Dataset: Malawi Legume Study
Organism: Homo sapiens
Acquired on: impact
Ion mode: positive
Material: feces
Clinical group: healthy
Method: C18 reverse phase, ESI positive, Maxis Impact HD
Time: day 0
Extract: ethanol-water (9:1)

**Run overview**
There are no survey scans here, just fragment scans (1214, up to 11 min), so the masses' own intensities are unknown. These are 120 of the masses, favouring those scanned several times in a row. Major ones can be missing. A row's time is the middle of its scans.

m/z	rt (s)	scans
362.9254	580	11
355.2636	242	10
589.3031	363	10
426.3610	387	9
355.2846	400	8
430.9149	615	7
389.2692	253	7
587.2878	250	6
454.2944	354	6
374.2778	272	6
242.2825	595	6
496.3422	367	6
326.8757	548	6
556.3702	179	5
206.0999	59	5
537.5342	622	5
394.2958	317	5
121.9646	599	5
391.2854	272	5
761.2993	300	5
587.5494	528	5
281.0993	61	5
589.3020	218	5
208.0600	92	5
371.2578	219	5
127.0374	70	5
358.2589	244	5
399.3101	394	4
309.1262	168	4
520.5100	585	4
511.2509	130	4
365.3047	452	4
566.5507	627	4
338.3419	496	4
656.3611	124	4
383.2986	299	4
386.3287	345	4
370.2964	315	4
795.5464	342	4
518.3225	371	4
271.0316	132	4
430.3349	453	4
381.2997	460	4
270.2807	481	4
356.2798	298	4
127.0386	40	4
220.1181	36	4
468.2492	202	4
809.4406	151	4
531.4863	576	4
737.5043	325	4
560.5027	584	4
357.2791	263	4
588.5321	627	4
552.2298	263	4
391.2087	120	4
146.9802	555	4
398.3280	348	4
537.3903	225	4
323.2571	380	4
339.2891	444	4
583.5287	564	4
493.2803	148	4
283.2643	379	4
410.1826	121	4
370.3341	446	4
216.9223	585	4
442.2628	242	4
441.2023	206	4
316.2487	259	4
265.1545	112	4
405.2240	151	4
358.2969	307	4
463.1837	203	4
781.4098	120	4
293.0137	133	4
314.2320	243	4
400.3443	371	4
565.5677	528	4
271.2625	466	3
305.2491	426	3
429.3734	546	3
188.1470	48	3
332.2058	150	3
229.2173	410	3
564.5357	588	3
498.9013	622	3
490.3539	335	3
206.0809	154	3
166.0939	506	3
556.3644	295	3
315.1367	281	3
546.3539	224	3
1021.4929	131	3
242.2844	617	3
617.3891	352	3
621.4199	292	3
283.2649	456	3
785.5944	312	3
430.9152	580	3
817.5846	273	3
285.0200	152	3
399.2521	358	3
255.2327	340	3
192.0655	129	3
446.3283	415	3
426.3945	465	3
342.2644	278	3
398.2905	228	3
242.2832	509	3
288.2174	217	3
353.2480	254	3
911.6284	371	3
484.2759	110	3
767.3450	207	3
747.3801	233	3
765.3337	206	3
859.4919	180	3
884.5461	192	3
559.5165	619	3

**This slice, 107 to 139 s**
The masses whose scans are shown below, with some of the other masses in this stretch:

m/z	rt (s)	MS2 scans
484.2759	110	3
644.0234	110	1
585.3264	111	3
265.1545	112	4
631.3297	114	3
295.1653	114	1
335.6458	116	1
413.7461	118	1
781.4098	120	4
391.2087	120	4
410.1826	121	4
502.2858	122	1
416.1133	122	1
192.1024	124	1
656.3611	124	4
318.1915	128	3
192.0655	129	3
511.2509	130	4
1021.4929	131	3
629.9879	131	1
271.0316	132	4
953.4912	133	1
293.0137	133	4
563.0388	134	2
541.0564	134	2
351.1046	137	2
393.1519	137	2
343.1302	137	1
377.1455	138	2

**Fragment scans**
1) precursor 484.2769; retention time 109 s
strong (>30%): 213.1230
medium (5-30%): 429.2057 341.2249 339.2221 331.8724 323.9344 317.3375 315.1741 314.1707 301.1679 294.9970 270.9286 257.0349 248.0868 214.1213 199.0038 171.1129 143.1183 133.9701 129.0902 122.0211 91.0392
Likely formula C22H37N5O7 ([M+H]+, ion C22H38N5O7+). A better scan would help confirm this.
Peak assignments:
  m/z 341.2249 C21H29N2O2+
  m/z 339.2221 C13H31N4O6+ (C9H7NO lost)
  m/z 314.1707 C14H24N3O5+ (C8H14N2O2 lost)
  m/z 248.0868 C8H14N3O6+
  m/z 213.1230 C10H17N2O3+
  m/z 171.1129 C8H15N2O2+
  m/z 143.1183 C7H15N2O+
  m/z 129.0902 C7H13O2+
  m/z 91.0392 C3H7O3+

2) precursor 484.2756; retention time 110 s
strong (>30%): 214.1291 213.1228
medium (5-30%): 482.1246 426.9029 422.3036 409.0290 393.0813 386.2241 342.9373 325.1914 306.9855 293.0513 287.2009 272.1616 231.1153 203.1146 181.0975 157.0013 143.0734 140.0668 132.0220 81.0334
Likely formula C22H37N5O7 ([M+H]+, ion C22H38N5O7+). A better scan would help confirm this.
Peak assignments:
  m/z 325.1914 C20H25N2O2+
  m/z 287.2009 C19H27O2+ (C3H11N5O5 lost)
  m/z 272.1616 C12H22N3O4+
  m/z 231.1153 C18H15+
  m/z 213.1228 C10H17N2O3+
  m/z 203.1146 C7H15N4O3+
  m/z 181.0975 C9H13N2O2+
  m/z 81.0334 C5H5O+

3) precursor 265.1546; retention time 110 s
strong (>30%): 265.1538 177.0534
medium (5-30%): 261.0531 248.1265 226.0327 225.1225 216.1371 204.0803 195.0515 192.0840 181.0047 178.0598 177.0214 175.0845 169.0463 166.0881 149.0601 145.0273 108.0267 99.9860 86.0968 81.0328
Tentatively Feruloylputrescine, COc1cc(C=CC(=O)NCCCCN)ccc1O (C14H20N2O3, [M+H]+). Likely class: Cinnamic acids and derivatives.
Possible structures for C14H20N2O3 [M+H]+ (probability):
  Feruloylputrescine, COc1cc(C=CC(=O)NCCCCN)ccc1O, p=51%
  COc1ccc(C=CC(=O)NCCCCN)cc1O, p=6%
  other, p=43%
Peak assignments:
  m/z 265.1538 C14H21N2O3+ precursor
  m/z 248.1265 C14H18NO3+ (NH3 lost)
  m/z 225.1225 C11H17N2O3+ (C3H4 lost)
  m/z 177.0534 C10H9O3+ (C4H12N2 lost)
  m/z 149.0601 C9H9O2+ (C5H12N2O lost)
  m/z 145.0273 C9H5O2+
  m/z 86.0968 C5H12N+ (C9H9NO3 lost)
  m/z 81.0328 C5H5O+ (C9H16N2O2 lost)

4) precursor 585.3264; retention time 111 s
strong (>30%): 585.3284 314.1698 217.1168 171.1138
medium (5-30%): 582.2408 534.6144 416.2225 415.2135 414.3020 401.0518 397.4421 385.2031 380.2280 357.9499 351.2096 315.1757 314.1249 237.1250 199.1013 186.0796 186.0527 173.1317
Likely formula C26H44N6O9 ([M+H]+, ion C26H45N6O9+). Likely class: Polypeptides. A better scan would help confirm this.
Possible structures for C26H44N6O9 [M+H]+ (probability):
  CC(N)C(=O)NC(C(=O)NC(C(=O)N1CCCC1C(=O)N1CCCC1C(=O)NC(C(=O)O)C(C)O)C(C)O)C(C)C (in silico), p=14%
  other, p=86%
Peak assignments:
  m/z 585.3284 C26H45N6O9+ precursor
  m/z 237.1250 C12H17N2O3+
  m/z 173.1317 C13H17+
  m/z 171.1138 C8H15N2O2+

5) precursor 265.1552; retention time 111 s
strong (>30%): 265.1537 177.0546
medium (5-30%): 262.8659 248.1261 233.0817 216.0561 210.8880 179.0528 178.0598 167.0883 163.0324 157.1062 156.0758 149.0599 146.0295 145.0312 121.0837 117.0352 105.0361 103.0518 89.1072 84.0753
[M+H]+ of C14H20N2O3; probably Feruloylputrescine, COc1cc(C=CC(=O)NCCCCN)ccc1O or a near isomer. Likely class: Cinnamic acids and derivatives.
Possible structures for C14H20N2O3 [M+H]+ (probability):
  Feruloylputrescine, COc1cc(C=CC(=O)NCCCCN)ccc1O, p=45%
  COc1ccc(C=CC(=O)NCCCCN)cc1O, p=23%
  other, p=32%
Peak assignments:
  m/z 265.1537 C14H21N2O3+ precursor
  m/z 177.0546 C10H9O3+ (C4H12N2 lost)
  m/z 149.0599 C9H9O2+ (C5H12N2O lost)
  m/z 89.1072 C4H13N2+ (C10H8O3 lost)

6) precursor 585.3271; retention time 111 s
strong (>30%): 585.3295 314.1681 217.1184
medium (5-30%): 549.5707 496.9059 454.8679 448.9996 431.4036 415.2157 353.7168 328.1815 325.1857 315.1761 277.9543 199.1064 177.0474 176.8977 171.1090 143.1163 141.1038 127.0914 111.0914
Likely formula C26H44N6O9 ([M+H]+, ion C26H45N6O9+). Likely class: Polypeptides. A better scan would help confirm this.
Possible structures for C26H44N6O9 [M+H]+ (probability):
  CC(N)C(=O)NC(C(=O)NC(C(=O)N1CCCC1C(=O)N1CCCC1C(=O)NC(C(=O)O)C(C)O)C(C)O)C(C)C (in silico), p=12%
  other, p=88%
Peak assignments:
  m/z 585.3295 C26H45N6O9+ precursor
  m/z 328.1815 C10H26N5O7+
  m/z 314.1681 C9H24N5O7+
  m/z 111.0914 C6H11N2+

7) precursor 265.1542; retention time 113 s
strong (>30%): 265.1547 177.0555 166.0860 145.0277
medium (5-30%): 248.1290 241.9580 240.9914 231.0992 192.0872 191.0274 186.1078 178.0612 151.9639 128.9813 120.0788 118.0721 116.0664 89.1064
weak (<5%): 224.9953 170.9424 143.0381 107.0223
[M+H]+ of C14H20N2O3; probably Feruloylputrescine, COc1cc(C=CC(=O)NCCCCN)ccc1O or a near isomer.
Possible structures for C14H20N2O3 [M+H]+ (probability):
  Feruloylputrescine, COc1cc(C=CC(=O)NCCCCN)ccc1O, p=45%
  COc1ccc(C=CC(=O)NCCCCN)cc1O, p=24%
  other, p=31%
Peak assignments:
  m/z 265.1547 C14H21N2O3+ precursor
  m/z 248.1290 C14H18NO3+ (NH3 lost)
  m/z 177.0555 C10H9O3+ (C4H12N2 lost)
  m/z 166.0860 C9H12NO2+ (C5H9NO lost)
  m/z 145.0277 C9H5O2+
  m/z 89.1064 C4H13N2+ (C10H8O3 lost)

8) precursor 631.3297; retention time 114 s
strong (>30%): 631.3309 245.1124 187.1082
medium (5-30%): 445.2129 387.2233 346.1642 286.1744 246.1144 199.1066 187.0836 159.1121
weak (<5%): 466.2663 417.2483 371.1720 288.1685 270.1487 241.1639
Likely formula C27H46N6O11 ([M+H]+, ion C27H47N6O11+).
Peak assignments:
  m/z 631.3309 C27H47N6O11+ precursor
  m/z 445.2129 C15H33N4O11+ (C12H14N2 lost)
  m/z 371.1720 C18H27O8+
  m/z 270.1487 C17H20NO2+
  m/z 245.1124 C10H17N2O5+
  m/z 241.1639 C6H21N6O4+
  m/z 187.1082 C8H15N2O3+
  m/z 187.0836 C6H11N4O3+
  m/z 159.1121 C7H15N2O2+

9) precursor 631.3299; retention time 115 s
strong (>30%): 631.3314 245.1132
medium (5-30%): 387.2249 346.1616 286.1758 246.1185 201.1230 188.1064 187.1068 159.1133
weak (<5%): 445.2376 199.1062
Likely formula C27H46N6O11 ([M+H]+, ion C27H47N6O11+). Likely class: Polypeptides.
Peak assignments:
  m/z 631.3314 C27H47N6O11+ precursor
  m/z 286.1758 C13H24N3O4+
  m/z 201.1230 C9H17N2O3+
  m/z 188.1064 C12H14NO+
  m/z 187.1068 C8H15N2O3+
  m/z 159.1133 C7H15N2O2+

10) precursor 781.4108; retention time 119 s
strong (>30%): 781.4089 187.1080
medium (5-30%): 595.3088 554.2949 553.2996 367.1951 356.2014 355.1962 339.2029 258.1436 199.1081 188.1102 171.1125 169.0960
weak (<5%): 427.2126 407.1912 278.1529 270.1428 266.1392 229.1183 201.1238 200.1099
Ion formula probably C35H57N8O12+.
Peak assignments:
  m/z 781.4089 C35H57N8O12+ precursor
  m/z 278.1529 C19H20NO+
  m/z 201.1238 C9H17N2O3+
  m/z 199.1081 C9H15N2O3+
  m/z 187.1080 C8H15N2O3+
  m/z 171.1125 C8H15N2O2+

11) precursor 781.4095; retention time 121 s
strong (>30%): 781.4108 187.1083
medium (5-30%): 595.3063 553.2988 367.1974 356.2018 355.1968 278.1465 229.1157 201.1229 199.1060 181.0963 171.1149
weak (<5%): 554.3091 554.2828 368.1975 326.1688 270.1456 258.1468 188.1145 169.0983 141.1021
Ion formula probably C35H57N8O12+.
Peak assignments:
  m/z 781.4108 C35H57N8O12+ precursor
  m/z 368.1975 C21H26N3O3+
  m/z 278.1465 C9H20N5O5+
  m/z 201.1229 C9H17N2O3+
  m/z 187.1083 C8H15N2O3+
  m/z 181.0963 C9H13N2O2+
  m/z 169.0983 C8H13N2O2+
  m/z 141.1021 C7H13N2O+

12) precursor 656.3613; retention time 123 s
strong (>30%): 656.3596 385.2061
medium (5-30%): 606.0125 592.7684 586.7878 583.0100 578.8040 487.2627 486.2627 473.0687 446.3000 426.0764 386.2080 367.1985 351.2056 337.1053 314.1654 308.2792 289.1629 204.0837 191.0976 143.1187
Likely formula C29H49N7O10 ([M+H]+, ion C29H50N7O10+). Likely class: Polypeptides. A better scan would help confirm this.
Possible structures for C29H49N7O10 [M+H]+ (probability):
  CC(N)C(=O)NC(C(=O)NC(C(=O)N1CCCC1C(=O)N1CCCC1C(=O)NC(C(=O)NC(C)C(=O)O)C(C)O)C(C)O)C(C)C (in silico), p=12%
  other, p=88%
Peak assignments:
  m/z 656.3596 C29H50N7O10+ precursor
  m/z 487.2627 C23H39N2O9+ (C6H11N5O lost)
  m/z 486.2627 C26H36N3O6+
  m/z 143.1187 C7H15N2O+

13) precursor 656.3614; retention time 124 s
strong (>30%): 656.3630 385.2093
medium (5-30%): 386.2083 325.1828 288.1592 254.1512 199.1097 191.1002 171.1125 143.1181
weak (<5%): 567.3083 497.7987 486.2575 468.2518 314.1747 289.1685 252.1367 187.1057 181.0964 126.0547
Likely formula C29H49N7O10 ([M+H]+, ion C29H50N7O10+). Likely class: Polypeptides. A better scan would help confirm this.
Possible structures for C29H49N7O10 [M+H]+ (probability):
  CC(N)C(=O)NC(C(=O)NC(C(=O)N1CCCC1C(=O)N1CCCC1C(=O)NC(C(=O)NC(C)C(=O)O)C(C)O)C(C)O)C(C)C (in silico), p=12%
  other, p=88%
Peak assignments:
  m/z 656.3630 C29H50N7O10+ precursor
  m/z 386.2083 C21H28N3O4+
  m/z 325.1828 C10H25N6O6+
  m/z 254.1512 C12H20N3O3+
  m/z 181.0964 C9H13N2O2+
  m/z 171.1125 C8H15N2O2+
  m/z 143.1181 C7H15N2O+
  m/z 126.0547 C6H8NO2+

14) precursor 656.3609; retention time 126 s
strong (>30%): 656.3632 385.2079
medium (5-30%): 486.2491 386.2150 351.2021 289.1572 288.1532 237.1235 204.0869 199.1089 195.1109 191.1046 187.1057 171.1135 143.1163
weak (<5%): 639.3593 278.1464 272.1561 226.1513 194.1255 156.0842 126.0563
Likely formula C29H49N7O10 ([M+H]+, ion C29H50N7O10+). Likely class: Polypeptides. A better scan would help confirm this.
Possible structures for C29H49N7O10 [M+H]+ (probability):
  CC(N)C(=O)NC(C(=O)NC(C(=O)N1CCCC1C(=O)N1CCCC1C(=O)NC(C(=O)NC(C)C(=O)O)C(C)O)C(C)O)C(C)C (in silico), p=12%
  other, p=88%
Peak assignments:
  m/z 656.3632 C29H50N7O10+ precursor
  m/z 278.1464 C9H20N5O5+
  m/z 272.1561 C7H22N5O6+
  m/z 237.1235 C12H17N2O3+
  m/z 226.1513 C6H20N5O4+
  m/z 199.1089 C9H15N2O3+
  m/z 194.1255 C5H16N5O3+
  m/z 191.1046 C8H11N6+
  m/z 171.1135 C8H15N2O2+
  m/z 126.0563 C6H8NO2+

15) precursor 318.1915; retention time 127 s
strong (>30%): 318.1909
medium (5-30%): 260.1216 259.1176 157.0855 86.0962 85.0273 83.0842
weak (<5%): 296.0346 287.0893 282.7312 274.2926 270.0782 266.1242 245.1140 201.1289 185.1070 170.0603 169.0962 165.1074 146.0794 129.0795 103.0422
[M+H]+ of CAR 8:1;O2, C15H27NO6 (rule-based lipid annotation).
Peak assignments:
  m/z 318.1909 C15H28NO6+ precursor
  m/z 259.1176 C12H19O6+ (C3H9N lost)
  m/z 201.1289 C14H17O+
  m/z 170.0603 C11H8NO+
  m/z 157.0855 C8H13O3+ (C7H15NO3 lost)
  m/z 86.0962 C5H12N+
  m/z 85.0273 C4H5O2+

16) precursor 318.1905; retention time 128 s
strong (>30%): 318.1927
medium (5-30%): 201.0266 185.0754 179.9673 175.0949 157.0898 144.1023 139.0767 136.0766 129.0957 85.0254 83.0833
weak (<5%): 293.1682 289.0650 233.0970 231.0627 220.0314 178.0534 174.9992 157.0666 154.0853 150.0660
Ion formula probably C15H28NO6+.

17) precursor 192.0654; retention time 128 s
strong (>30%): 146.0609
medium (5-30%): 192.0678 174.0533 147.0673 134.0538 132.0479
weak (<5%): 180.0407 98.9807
Tentatively (2-oxo-2,3-dihydro-1H-indol-3-yl)acetic acid, O=C(O)CC1C(O)=Nc2ccccc21 (C10H9NO3, [M+H]+). A better scan would help confirm this.
Possible structures for C10H9NO3 [M+H]+ (probability):
  (2-oxo-2,3-dihydro-1H-indol-3-yl)acetic acid, O=C(O)CC1C(O)=Nc2ccccc21, p=57%
  5-hydroxyindole-3-acetic acid, O=C(O)Cc1c[nH]c2ccc(O)cc12, p=4%
  other, p=39%
Peak assignments:
  m/z 192.0678 C10H10NO3+ precursor
  m/z 146.0609 C9H8NO+ (CH2O2 lost)

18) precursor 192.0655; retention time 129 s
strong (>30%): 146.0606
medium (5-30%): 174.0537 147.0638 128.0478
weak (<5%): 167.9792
Tentatively (2-oxo-2,3-dihydro-1H-indol-3-yl)acetic acid, O=C(O)CC1C(O)=Nc2ccccc21 (C10H9NO3, [M+H]+). A better scan would help confirm this.
Possible structures for C10H9NO3 [M+H]+ (probability):
  (2-oxo-2,3-dihydro-1H-indol-3-yl)acetic acid, O=C(O)CC1C(O)=Nc2ccccc21, p=57%
  5-hydroxyindole-3-acetic acid, O=C(O)Cc1c[nH]c2ccc(O)cc12, p=4%
  other, p=39%
Peak assignments:
  m/z 174.0537 C10H8NO2+ (H2O lost)
  m/z 146.0606 C9H8NO+ (CH2O2 lost)

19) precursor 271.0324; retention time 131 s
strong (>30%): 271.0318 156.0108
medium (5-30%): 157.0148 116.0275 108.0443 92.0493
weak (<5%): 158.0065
C9H10N4O2S2, seen as [M+H]+. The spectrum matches sulfamethizole, O=S(=O)(Nc1nnc(C)s1)c1ccc(N)cc1 (MSI level 2).
Peak assignments:
  m/z 271.0318 C9H11N4O2S2+ precursor
  m/z 156.0108 C6H6NO2S+ (C3H5N3S lost)
  m/z 116.0275 C3H6N3S+ (C6H5NO2S lost)
  m/z 108.0443 C6H6NO+ (C3H5N3OS2 lost)
  m/z 92.0493 C6H6N+ (C3H5N3O2S2 lost)

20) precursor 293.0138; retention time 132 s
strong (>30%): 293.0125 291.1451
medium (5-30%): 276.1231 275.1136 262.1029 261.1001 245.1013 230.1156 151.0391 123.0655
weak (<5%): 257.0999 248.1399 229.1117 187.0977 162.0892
Appears at about the same time as scan 19, and together they fit one molecule, C9H10N4O2S2, as [M+H]+ there and [M+Na]+ here. The ion is then C9H10N4NaO2S2+.

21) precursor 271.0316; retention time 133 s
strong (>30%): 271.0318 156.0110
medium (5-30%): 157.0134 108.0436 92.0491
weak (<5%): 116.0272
sulfamethizole, C9H10N4O2S2, [M+H]+, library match (level 2). SMILES Cc1nnc(NS(=O)(=O)c2ccc(N)cc2)s1. (Benzene and substituted derivatives).
Peak assignments:
  m/z 271.0318 C9H11N4O2S2+ precursor
  m/z 156.0110 C6H6NO2S+ (C3H5N3S lost)
  m/z 116.0272 C3H6N3S+ (C6H5NO2S lost)
  m/z 108.0436 C6H6NO+ (C3H5N3OS2 lost)
  m/z 92.0491 C6H6N+ (C3H5N3O2S2 lost)

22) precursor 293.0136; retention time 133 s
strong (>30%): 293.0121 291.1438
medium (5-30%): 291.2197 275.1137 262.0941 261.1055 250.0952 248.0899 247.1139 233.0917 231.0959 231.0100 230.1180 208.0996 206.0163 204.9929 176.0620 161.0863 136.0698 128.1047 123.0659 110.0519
Comes out with scan 19, and the two masses fit one molecule, C9H10N4O2S2, as [M+H]+ there and [M+Na]+ here. The ion is then C9H10N4NaO2S2+.

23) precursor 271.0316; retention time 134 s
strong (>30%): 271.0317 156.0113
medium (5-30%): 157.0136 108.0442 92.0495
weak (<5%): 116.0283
sulfamethizole, C9H10N4O2S2, [M+H]+, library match (level 2). SMILES Cc1nnc(NS(=O)(=O)c2ccc(N)cc2)s1.
Peak assignments:
  m/z 271.0317 C9H11N4O2S2+ precursor
  m/z 156.0113 C6H6NO2S+ (C3H5N3S lost)
  m/z 116.0283 C3H6N3S+ (C6H5NO2S lost)
  m/z 108.0442 C6H6NO+ (C3H5N3OS2 lost)
  m/z 92.0495 C6H6N+ (C3H5N3O2S2 lost)

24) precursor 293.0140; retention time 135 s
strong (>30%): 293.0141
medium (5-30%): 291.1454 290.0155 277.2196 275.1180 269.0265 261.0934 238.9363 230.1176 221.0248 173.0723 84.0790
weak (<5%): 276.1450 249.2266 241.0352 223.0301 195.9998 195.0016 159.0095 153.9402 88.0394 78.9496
Appears at about the same time as scan 19, and together they fit one molecule, C9H10N4O2S2, as [M+H]+ there and [M+Na]+ here. So this ion is probably C9H10N4NaO2S2+.

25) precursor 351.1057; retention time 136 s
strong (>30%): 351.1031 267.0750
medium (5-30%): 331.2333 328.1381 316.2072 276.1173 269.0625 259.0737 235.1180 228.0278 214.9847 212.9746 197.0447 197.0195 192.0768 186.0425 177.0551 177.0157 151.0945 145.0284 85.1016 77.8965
Ion formula probably C15H20NaO8+.

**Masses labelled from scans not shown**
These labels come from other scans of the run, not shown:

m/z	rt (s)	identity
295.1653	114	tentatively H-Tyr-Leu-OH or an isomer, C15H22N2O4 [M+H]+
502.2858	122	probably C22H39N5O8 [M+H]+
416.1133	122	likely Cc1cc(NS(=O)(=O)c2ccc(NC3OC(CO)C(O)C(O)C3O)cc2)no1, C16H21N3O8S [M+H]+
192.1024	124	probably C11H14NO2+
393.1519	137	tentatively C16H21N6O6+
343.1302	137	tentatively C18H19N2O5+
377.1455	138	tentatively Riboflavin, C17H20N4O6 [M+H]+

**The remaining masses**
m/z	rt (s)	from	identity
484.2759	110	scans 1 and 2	probably C22H37N5O7 [M+H]+
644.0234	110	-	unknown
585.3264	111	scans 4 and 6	probably C26H44N6O9 [M+H]+
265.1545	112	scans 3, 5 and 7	likely Feruloylputrescine or an isomer, C14H20N2O3 [M+H]+
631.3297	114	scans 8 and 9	probably C27H46N6O11 [M+H]+
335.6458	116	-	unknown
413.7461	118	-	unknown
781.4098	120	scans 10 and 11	tentatively C35H57N8O12+
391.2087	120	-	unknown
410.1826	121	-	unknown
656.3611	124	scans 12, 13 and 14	probably C29H49N7O10 [M+H]+
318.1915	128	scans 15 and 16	CAR 8:1;O2, C15H27NO6 [M+H]+
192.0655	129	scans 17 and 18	tentatively (2-oxo-2,3-dihydro-1H-indol-3-yl)acetic acid, C10H9NO3 [M+H]+
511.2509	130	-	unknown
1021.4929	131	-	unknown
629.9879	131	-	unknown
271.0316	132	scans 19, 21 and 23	putatively sulfamethizole, C9H10N4O2S2 [M+H]+, often an added standard
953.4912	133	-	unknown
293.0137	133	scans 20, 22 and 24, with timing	probably [M+Na]+ of the molecule that gives 271.0316 (putatively sulfamethizole), often an added standard
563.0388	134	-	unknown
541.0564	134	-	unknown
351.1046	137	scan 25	tentatively C15H20NaO8+

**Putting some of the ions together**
- At 132 s, 2 masses probably come from one molecule, putatively sulfamethizole (C9H10N4O2S2), often an added standard: 271.0316 [M+H]+ and 293.0137 [M+Na]+.